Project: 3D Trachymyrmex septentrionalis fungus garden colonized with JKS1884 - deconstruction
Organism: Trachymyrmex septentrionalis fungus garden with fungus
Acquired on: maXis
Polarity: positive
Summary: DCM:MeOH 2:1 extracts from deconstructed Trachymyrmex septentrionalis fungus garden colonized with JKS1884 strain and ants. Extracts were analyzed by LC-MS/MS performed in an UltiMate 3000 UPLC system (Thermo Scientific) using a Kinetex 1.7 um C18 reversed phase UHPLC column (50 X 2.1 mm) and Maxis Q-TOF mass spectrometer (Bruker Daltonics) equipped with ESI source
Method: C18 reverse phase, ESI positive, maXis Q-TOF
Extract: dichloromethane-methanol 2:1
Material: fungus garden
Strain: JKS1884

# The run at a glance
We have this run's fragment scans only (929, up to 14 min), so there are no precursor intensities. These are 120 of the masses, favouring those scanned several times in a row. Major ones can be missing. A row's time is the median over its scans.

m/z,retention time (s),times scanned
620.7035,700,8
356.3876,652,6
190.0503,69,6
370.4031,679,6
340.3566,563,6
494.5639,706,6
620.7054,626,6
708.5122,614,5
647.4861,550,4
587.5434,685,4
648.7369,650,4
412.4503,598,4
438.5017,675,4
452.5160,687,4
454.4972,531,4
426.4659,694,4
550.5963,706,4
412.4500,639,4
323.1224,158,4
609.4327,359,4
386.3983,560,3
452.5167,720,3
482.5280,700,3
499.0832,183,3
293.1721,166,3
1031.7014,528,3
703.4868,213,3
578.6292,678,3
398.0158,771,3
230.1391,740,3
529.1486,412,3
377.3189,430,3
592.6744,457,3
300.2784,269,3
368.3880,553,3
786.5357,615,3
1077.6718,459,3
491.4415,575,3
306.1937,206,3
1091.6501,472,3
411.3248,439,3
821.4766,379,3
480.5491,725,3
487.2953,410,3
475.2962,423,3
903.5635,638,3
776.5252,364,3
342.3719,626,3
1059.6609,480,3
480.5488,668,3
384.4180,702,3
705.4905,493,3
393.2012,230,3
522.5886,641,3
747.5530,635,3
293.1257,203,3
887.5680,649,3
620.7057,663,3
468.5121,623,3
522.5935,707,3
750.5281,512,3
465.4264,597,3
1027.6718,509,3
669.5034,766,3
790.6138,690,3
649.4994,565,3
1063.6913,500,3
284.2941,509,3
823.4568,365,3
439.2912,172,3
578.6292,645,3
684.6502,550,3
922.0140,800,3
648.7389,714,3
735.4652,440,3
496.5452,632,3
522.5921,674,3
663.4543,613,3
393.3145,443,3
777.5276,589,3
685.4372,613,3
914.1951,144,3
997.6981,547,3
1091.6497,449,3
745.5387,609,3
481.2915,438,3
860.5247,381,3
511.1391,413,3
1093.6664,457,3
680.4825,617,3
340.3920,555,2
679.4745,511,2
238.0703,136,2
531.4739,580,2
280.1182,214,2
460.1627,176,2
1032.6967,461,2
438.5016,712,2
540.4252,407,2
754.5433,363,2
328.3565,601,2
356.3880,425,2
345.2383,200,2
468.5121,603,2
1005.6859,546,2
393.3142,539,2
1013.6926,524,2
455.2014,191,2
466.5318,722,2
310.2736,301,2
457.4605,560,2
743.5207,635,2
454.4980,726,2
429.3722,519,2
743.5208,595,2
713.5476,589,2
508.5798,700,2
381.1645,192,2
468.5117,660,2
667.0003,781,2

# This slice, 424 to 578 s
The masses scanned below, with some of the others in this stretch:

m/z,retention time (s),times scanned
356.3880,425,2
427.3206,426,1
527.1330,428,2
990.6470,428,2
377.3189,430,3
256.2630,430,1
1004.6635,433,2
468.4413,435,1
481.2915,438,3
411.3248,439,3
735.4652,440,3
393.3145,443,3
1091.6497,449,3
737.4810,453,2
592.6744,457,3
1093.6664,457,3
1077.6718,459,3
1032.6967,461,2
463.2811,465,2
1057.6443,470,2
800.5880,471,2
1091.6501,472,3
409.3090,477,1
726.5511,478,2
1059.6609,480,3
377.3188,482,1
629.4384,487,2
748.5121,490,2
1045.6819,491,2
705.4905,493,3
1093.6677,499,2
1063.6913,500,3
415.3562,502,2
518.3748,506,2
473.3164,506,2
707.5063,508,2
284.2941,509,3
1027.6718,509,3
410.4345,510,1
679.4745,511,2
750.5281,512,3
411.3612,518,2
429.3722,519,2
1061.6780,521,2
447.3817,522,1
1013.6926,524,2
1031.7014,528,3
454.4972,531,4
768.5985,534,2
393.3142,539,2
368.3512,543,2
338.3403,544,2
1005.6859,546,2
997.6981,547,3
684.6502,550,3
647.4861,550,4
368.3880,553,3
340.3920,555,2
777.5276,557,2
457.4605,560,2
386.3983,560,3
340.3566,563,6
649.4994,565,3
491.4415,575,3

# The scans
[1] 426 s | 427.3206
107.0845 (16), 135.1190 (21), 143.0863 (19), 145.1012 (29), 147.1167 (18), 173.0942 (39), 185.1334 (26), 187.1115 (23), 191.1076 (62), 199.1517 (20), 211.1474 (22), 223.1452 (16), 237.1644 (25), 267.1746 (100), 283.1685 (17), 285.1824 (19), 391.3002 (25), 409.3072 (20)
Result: Ion formula C28H43O3+; adduct and structure open. (p = 0.99). Likely class: Steroids and steroid derivatives.
Peak formulas, by exact mass: m/z 391.3002 C28H39O+ | m/z 283.1685 C19H23O2+ | m/z 267.1746 C19H23O+ | m/z 237.1644 C18H21+ | m/z 211.1474 C16H19+ | m/z 191.1076 C12H15O2+ | m/z 187.1115 C13H15O+ | m/z 185.1334 C14H17+ | m/z 147.1167 C11H15+ | m/z 145.1012 C11H13+ | m/z 143.0863 C11H11+

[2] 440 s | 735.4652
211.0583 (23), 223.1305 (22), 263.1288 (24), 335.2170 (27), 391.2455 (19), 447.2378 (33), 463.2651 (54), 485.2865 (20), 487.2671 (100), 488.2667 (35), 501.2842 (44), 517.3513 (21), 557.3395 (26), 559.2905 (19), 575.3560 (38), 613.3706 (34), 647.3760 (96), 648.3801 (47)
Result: Best ion formula, uncertain: C39H68NaO11+. (p = 0.51).
Peak formulas, by exact mass: m/z 647.3760 C34H56NaO10+ | m/z 575.3560 C31H52NaO8+ | m/z 501.2842 C27H42NaO7+ | m/z 487.2671 C26H40NaO7+ | m/z 485.2865 C27H42NaO6+ | m/z 463.2651 C24H40NaO7+ | m/z 447.2378 C23H36NaO7+ | m/z 391.2455 C21H36NaO5+ | m/z 263.1288 C15H19O4+ | m/z 223.1305 C11H20NaO3+ | m/z 211.0583 C8H12NaO5+

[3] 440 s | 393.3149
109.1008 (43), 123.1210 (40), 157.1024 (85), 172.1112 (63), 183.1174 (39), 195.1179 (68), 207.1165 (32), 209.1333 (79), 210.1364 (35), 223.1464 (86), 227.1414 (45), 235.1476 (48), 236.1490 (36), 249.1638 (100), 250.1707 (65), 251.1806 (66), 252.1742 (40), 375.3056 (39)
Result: Best ion formula, uncertain: C28H41O+.

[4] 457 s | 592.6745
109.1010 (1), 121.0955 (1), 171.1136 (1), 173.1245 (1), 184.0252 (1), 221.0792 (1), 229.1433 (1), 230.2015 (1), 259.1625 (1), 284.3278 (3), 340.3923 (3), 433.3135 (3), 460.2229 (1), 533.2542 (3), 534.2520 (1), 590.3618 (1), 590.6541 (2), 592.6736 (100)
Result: Best ion formula, uncertain: C41H86N+. A better scan would help confirm this.

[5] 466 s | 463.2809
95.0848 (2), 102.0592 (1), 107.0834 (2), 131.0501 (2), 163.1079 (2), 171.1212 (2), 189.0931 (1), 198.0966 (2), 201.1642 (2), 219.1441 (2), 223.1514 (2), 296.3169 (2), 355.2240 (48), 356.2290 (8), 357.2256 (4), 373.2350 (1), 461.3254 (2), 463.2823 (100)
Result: C28H40NaO4+; most likely C28H40O4 as [M+Na]+. No structure assigned. (p = 0.71).
Chance of each structure for C28H40O4 [M+Na]+: Jiangxienone, CC(C)C(C)C=CC(C)C1CCC2C(=CC(=O)OC3(C)CCC=CC3=O)C(=O)CCC21C (0.48) | other (0.52)
Peak formulas, by exact mass: m/z 463.2823 C28H40NaO4+ precursor | m/z 355.2240 C21H32NaO3+ | m/z 95.0848 C7H11+

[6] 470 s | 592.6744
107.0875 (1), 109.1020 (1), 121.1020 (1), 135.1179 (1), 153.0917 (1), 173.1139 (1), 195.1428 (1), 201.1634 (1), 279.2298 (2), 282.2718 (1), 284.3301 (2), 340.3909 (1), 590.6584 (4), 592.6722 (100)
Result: Low-mass fragments fit 135.1179 C10H15+, 121.1020 C9H13+, 109.1020 C8H13+. No confident formula. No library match.

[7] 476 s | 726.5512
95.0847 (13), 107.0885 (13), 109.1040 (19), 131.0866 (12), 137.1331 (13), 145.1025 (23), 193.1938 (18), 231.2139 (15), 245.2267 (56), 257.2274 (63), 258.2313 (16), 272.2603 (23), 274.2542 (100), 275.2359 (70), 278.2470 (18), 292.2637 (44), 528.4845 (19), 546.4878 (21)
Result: C41H76NO9+; most likely C41H75NO9 as [M+H]+. No structure assigned. (p = 0.92). Likely class: Sphingolipids.
Peak formulas, by exact mass: m/z 546.4878 C35H64NO3+ | m/z 292.2637 C19H34NO+ | m/z 278.2470 C18H32NO+ | m/z 275.2359 C19H31O+ | m/z 274.2542 C19H32N+ | m/z 272.2603 C16H34NO2+ | m/z 257.2274 C19H29+ | m/z 245.2267 C18H29+ | m/z 137.1331 C10H17+ | m/z 131.0866 C10H11+ | m/z 95.0847 C7H11+

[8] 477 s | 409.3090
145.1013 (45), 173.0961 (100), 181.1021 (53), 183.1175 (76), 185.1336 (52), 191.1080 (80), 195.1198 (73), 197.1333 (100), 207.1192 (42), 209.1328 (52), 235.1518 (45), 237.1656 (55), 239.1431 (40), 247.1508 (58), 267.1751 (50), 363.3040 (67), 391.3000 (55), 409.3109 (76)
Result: Ion formula C28H41O2+; adduct and structure open. (p = 0.93).
Peak formulas, by exact mass: m/z 409.3109 C28H41O2+ precursor | m/z 391.3000 C28H39O+ | m/z 363.3040 C27H39+ | m/z 267.1751 C19H23O+ | m/z 239.1431 C17H19O+ | m/z 209.1328 C16H17+ | m/z 197.1333 C15H17+ | m/z 191.1080 C12H15O2+ | m/z 185.1336 C14H17+ | m/z 183.1175 C14H15+ | m/z 181.1021 C14H13+ | m/z 173.0961 C12H13O+ | m/z 145.1013 C11H13+

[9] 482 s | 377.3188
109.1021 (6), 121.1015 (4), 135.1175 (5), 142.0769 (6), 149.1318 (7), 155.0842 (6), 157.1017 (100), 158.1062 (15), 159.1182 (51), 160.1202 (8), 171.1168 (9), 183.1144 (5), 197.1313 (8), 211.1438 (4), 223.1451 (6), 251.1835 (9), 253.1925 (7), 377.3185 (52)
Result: Ion formula C28H41+; adduct and structure open. This ion alone may not settle the call. (p = 0.95).
Peak formulas, by exact mass: m/z 377.3185 C28H41+ precursor | m/z 171.1168 C13H15+ | m/z 157.1017 C12H13+ | m/z 149.1318 C11H17+ | m/z 135.1175 C10H15+ | m/z 121.1015 C9H13+ | m/z 109.1021 C8H13+

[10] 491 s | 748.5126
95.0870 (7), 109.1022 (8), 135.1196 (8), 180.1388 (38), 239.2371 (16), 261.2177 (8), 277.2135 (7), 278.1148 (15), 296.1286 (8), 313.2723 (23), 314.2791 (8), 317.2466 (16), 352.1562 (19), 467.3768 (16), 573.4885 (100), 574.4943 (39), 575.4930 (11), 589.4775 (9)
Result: Best ion formula, uncertain: C39H75NO10P+. (p = 0.55).
Peak formulas, by exact mass: m/z 589.4775 C37H66O3P+ | m/z 573.4885 C37H65O4+ | m/z 352.1562 C21H22NO4+ | m/z 317.2466 C21H33O2+ | m/z 296.1286 C18H18NO3+ | m/z 278.1148 C11H21NO5P+ | m/z 239.2371 C16H31O+ | m/z 180.1388 C11H18NO+ | m/z 109.1022 C8H13+

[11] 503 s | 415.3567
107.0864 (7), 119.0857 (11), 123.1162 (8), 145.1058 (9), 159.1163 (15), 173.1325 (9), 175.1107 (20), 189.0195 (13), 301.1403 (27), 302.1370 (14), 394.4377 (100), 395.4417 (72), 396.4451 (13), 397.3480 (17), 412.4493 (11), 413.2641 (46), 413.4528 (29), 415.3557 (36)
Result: C28H47O2+; most likely C28H46O2 as [M+H]+. No structure assigned. Much of the strong signal is not assigned to this ion.

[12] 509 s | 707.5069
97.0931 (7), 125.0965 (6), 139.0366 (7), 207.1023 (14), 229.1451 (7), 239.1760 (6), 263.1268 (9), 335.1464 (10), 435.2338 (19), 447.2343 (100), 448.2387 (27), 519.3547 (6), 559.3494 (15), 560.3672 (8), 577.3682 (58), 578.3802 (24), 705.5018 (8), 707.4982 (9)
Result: Low-mass fragments fit 125.0965 C8H13O+. No confident formula. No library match.

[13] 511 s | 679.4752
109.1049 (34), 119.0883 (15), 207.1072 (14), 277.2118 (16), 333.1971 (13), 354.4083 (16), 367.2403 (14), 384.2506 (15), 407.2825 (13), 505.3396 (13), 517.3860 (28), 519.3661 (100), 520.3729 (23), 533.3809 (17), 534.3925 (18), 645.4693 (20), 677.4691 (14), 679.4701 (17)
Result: No confident formula. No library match.

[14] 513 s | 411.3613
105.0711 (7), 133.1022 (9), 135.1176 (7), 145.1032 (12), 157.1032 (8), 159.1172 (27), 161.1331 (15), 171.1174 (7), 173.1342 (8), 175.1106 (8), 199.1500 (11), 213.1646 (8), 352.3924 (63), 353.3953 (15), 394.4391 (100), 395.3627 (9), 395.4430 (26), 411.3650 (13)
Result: Best ion formula, uncertain: C29H47O+. This ion alone may not settle the call. Much of the strong signal is not assigned to this ion.

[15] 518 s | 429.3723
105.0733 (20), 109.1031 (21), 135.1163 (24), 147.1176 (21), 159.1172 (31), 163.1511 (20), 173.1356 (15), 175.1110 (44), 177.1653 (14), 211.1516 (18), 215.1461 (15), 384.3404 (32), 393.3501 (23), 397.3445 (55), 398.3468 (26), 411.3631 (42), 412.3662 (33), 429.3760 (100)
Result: C29H49O2+; most likely C29H48O2 as [M+H]+. No structure assigned.

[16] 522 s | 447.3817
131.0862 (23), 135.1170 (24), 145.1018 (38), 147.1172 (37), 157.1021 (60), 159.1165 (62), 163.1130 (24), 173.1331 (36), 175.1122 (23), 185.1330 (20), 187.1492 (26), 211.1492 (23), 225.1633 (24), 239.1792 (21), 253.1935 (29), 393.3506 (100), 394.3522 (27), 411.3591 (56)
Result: C29H51O3+; most likely C29H50O3 as [M+H]+. No structure assigned. (p = 0.98). Likely class: Steroids and steroid derivatives.
Peak formulas, by exact mass: m/z 393.3506 C29H45+ | m/z 239.1792 C18H23+ | m/z 225.1633 C17H21+ | m/z 211.1492 C16H19+ | m/z 187.1492 C14H19+ | m/z 185.1330 C14H17+ | m/z 175.1122 C12H15O+ | m/z 173.1331 C13H17+ | m/z 163.1130 C11H15O+ | m/z 159.1165 C12H15+ | m/z 157.1021 C12H13+ | m/z 147.1172 C11H15+ | m/z 145.1018 C11H13+ | m/z 135.1170 C10H15+ | m/z 131.0862 C10H11+

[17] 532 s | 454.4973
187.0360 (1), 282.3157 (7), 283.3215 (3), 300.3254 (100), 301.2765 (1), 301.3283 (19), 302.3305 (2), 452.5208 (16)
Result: Best ion formula, uncertain: C30H64NO+. (p = 0.81).
Peak formulas, by exact mass: m/z 300.3254 C19H42NO+ | m/z 282.3157 C19H40N+

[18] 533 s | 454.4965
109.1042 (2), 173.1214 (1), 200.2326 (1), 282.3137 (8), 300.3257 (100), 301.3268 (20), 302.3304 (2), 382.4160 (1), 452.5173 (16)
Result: Best ion formula, uncertain: C30H64NO+. (p = 0.81).
Peak formulas, by exact mass: m/z 300.3257 C19H42NO+

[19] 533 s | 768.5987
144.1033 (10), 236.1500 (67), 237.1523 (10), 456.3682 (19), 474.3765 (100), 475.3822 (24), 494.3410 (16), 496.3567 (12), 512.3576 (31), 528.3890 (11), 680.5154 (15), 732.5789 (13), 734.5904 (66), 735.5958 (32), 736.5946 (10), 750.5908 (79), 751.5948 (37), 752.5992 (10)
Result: Precursor loses H2O to 750.5908, 2 H2O to 732.5789. No confident formula. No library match.

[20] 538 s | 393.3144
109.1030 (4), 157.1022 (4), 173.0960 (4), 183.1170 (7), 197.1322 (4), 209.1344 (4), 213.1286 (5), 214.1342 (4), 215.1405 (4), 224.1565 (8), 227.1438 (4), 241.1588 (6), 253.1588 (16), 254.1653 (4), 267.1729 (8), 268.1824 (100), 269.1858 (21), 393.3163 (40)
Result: Best ion formula, uncertain: C28H41O+. This spectrum alone may not be enough to confirm it. (p = 0.54).
Chance of each structure for C28H40O [M+H]+: Ergosta-4,6,8(14),22-tetraen-3-one, CC(C)C(C)C=CC(C)C1CCC2=C3C=CC4=CC(=O)CCC4(C)C3CCC21C (0.18) | other (0.82)
Peak formulas, by exact mass: m/z 393.3163 C28H41O+ precursor | m/z 268.1824 C19H24O+• | m/z 253.1588 C18H21O+ | m/z 241.1588 C17H21O+ | m/z 213.1286 C15H17O+ | m/z 197.1322 C15H17+ | m/z 183.1170 C14H15+ | m/z 173.0960 C12H13O+

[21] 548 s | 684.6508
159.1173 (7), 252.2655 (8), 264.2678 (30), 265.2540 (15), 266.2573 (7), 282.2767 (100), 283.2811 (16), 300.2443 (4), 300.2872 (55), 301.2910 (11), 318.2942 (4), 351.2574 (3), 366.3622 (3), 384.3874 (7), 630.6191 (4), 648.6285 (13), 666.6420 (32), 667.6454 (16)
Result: Precursor loses H2O to 666.6420. Low-mass fragments fit 159.1173 C12H15+. No confident formula. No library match.

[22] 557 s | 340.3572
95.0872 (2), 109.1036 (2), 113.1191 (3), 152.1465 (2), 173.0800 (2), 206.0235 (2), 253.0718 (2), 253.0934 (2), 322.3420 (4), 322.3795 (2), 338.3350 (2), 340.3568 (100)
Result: Ion formula C22H46NO+; adduct and structure open. A better scan would help confirm this.

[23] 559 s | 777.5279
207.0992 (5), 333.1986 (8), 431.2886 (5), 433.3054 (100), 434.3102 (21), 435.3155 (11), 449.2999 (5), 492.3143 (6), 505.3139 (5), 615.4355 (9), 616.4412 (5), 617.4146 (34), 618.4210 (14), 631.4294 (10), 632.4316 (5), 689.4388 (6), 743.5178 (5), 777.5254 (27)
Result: Best ion formula, uncertain: C43H78KO9+. This ion alone may not settle the call.

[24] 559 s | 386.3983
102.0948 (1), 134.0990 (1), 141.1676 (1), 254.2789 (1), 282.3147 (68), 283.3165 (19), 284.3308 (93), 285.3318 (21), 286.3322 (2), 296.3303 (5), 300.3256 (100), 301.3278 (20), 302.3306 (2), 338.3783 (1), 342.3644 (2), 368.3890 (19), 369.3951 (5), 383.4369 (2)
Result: C24H52NO2+; most likely C24H51NO2 as [M+H]+. No structure assigned. (p = 0.72).
Peak formulas, by exact mass: m/z 368.3890 C24H50NO+ | m/z 300.3256 C19H42NO+ | m/z 296.3303 C20H42N+ | m/z 284.3308 C19H42N+ | m/z 282.3147 C19H40N+

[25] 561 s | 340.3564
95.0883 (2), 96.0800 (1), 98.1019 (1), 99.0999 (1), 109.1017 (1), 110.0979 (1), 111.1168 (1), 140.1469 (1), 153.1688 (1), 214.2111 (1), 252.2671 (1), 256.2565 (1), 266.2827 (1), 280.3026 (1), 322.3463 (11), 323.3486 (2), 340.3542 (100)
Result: Precursor loses H2O to 322.3463. Tentative formulas, best first: C22H46NO+, score 0.96. If right, neutral C22H45NO, [M+H]+. Under C22H46NO+: peaks explained: 322.3463 C22H44N+, 111.1168 C8H15+, 109.1017 C8H13+, 96.0800 C6H10N+. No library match.

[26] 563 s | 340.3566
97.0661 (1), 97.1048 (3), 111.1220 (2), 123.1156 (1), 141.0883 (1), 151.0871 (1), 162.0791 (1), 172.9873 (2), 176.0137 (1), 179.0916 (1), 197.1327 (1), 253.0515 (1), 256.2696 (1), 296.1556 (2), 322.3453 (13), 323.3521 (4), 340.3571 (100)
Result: Ion formula C22H46NO+; adduct and structure open. A better scan would help confirm this.

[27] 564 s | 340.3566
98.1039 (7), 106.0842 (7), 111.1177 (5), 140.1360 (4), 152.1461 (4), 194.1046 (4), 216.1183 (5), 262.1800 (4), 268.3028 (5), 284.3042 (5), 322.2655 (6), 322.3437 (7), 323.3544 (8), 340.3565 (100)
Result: Best ion formula, uncertain: C22H46NO+.

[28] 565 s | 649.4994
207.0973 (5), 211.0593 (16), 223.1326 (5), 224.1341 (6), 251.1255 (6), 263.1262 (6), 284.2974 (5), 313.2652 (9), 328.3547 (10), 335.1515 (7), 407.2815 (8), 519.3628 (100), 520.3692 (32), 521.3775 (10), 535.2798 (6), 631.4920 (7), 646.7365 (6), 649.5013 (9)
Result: Best ion formula, uncertain: C37H70NaO7+. A better scan would help confirm this.

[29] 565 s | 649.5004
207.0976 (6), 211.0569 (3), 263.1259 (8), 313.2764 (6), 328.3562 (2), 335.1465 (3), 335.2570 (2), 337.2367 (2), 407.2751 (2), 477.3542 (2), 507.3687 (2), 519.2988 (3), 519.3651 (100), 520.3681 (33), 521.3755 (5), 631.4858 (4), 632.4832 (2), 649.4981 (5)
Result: Best ion formula, uncertain: C37H70NaO7+. A better scan would help confirm this. (p = 0.76).
Peak formulas, by exact mass: m/z 649.4981 C37H70NaO7+ precursor | m/z 519.3651 C29H52NaO6+ | m/z 263.1259 C13H20NaO4+

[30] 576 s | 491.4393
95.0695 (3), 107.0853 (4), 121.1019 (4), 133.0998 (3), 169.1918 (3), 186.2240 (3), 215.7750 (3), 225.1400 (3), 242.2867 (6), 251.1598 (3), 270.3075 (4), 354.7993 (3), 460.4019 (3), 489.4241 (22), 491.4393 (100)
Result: Low-mass fragments fit 121.1019 C9H13+, 107.0853 C8H11+. No confident formula. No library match.

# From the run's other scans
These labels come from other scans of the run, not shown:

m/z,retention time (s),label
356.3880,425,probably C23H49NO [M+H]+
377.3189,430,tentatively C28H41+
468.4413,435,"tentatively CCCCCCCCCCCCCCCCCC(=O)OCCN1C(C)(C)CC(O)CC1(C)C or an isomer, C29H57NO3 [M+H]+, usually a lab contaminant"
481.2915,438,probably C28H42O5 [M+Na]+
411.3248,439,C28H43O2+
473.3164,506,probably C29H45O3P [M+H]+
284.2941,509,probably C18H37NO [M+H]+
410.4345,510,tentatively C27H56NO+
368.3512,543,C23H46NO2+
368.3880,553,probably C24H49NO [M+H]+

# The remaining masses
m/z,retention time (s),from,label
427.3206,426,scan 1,C28H43O3+
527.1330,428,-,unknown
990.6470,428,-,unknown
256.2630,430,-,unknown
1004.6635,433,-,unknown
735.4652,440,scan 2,tentatively C39H68NaO11+
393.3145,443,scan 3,tentatively C28H41O+
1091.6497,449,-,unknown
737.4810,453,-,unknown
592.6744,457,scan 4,tentatively C41H86N+
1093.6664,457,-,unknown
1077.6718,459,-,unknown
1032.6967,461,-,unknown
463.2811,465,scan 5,probably C28H40O4 [M+Na]+
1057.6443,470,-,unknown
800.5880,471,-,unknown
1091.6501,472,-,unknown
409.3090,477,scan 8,C28H41O2+
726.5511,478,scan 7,probably C41H75NO9 [M+H]+
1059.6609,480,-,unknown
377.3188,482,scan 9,probably C28H41+
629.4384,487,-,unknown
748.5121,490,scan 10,tentatively C39H75NO10P+
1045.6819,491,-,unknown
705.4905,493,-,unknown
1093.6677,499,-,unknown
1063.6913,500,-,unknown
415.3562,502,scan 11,probably C28H46O2 [M+H]+ (the spectrum may be mixed)
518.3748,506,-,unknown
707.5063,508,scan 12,unknown
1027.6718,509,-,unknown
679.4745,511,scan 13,unknown
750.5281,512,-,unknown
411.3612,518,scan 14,tentatively C29H47O+ (the spectrum may be mixed)
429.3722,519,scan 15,probably C29H48O2 [M+H]+
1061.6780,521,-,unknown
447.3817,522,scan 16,probably C29H50O3 [M+H]+
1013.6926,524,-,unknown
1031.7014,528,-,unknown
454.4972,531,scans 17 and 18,tentatively C30H64NO+
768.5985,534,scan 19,unknown
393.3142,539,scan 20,tentatively C28H41O+
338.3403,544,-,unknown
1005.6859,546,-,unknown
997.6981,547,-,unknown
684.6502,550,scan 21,unknown
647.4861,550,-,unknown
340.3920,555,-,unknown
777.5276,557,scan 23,tentatively C43H78KO9+
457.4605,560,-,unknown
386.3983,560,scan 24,probably C24H51NO2 [M+H]+
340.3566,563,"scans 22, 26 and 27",probably C22H46NO+
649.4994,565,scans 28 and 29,tentatively C37H70NaO7+
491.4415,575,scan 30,unknown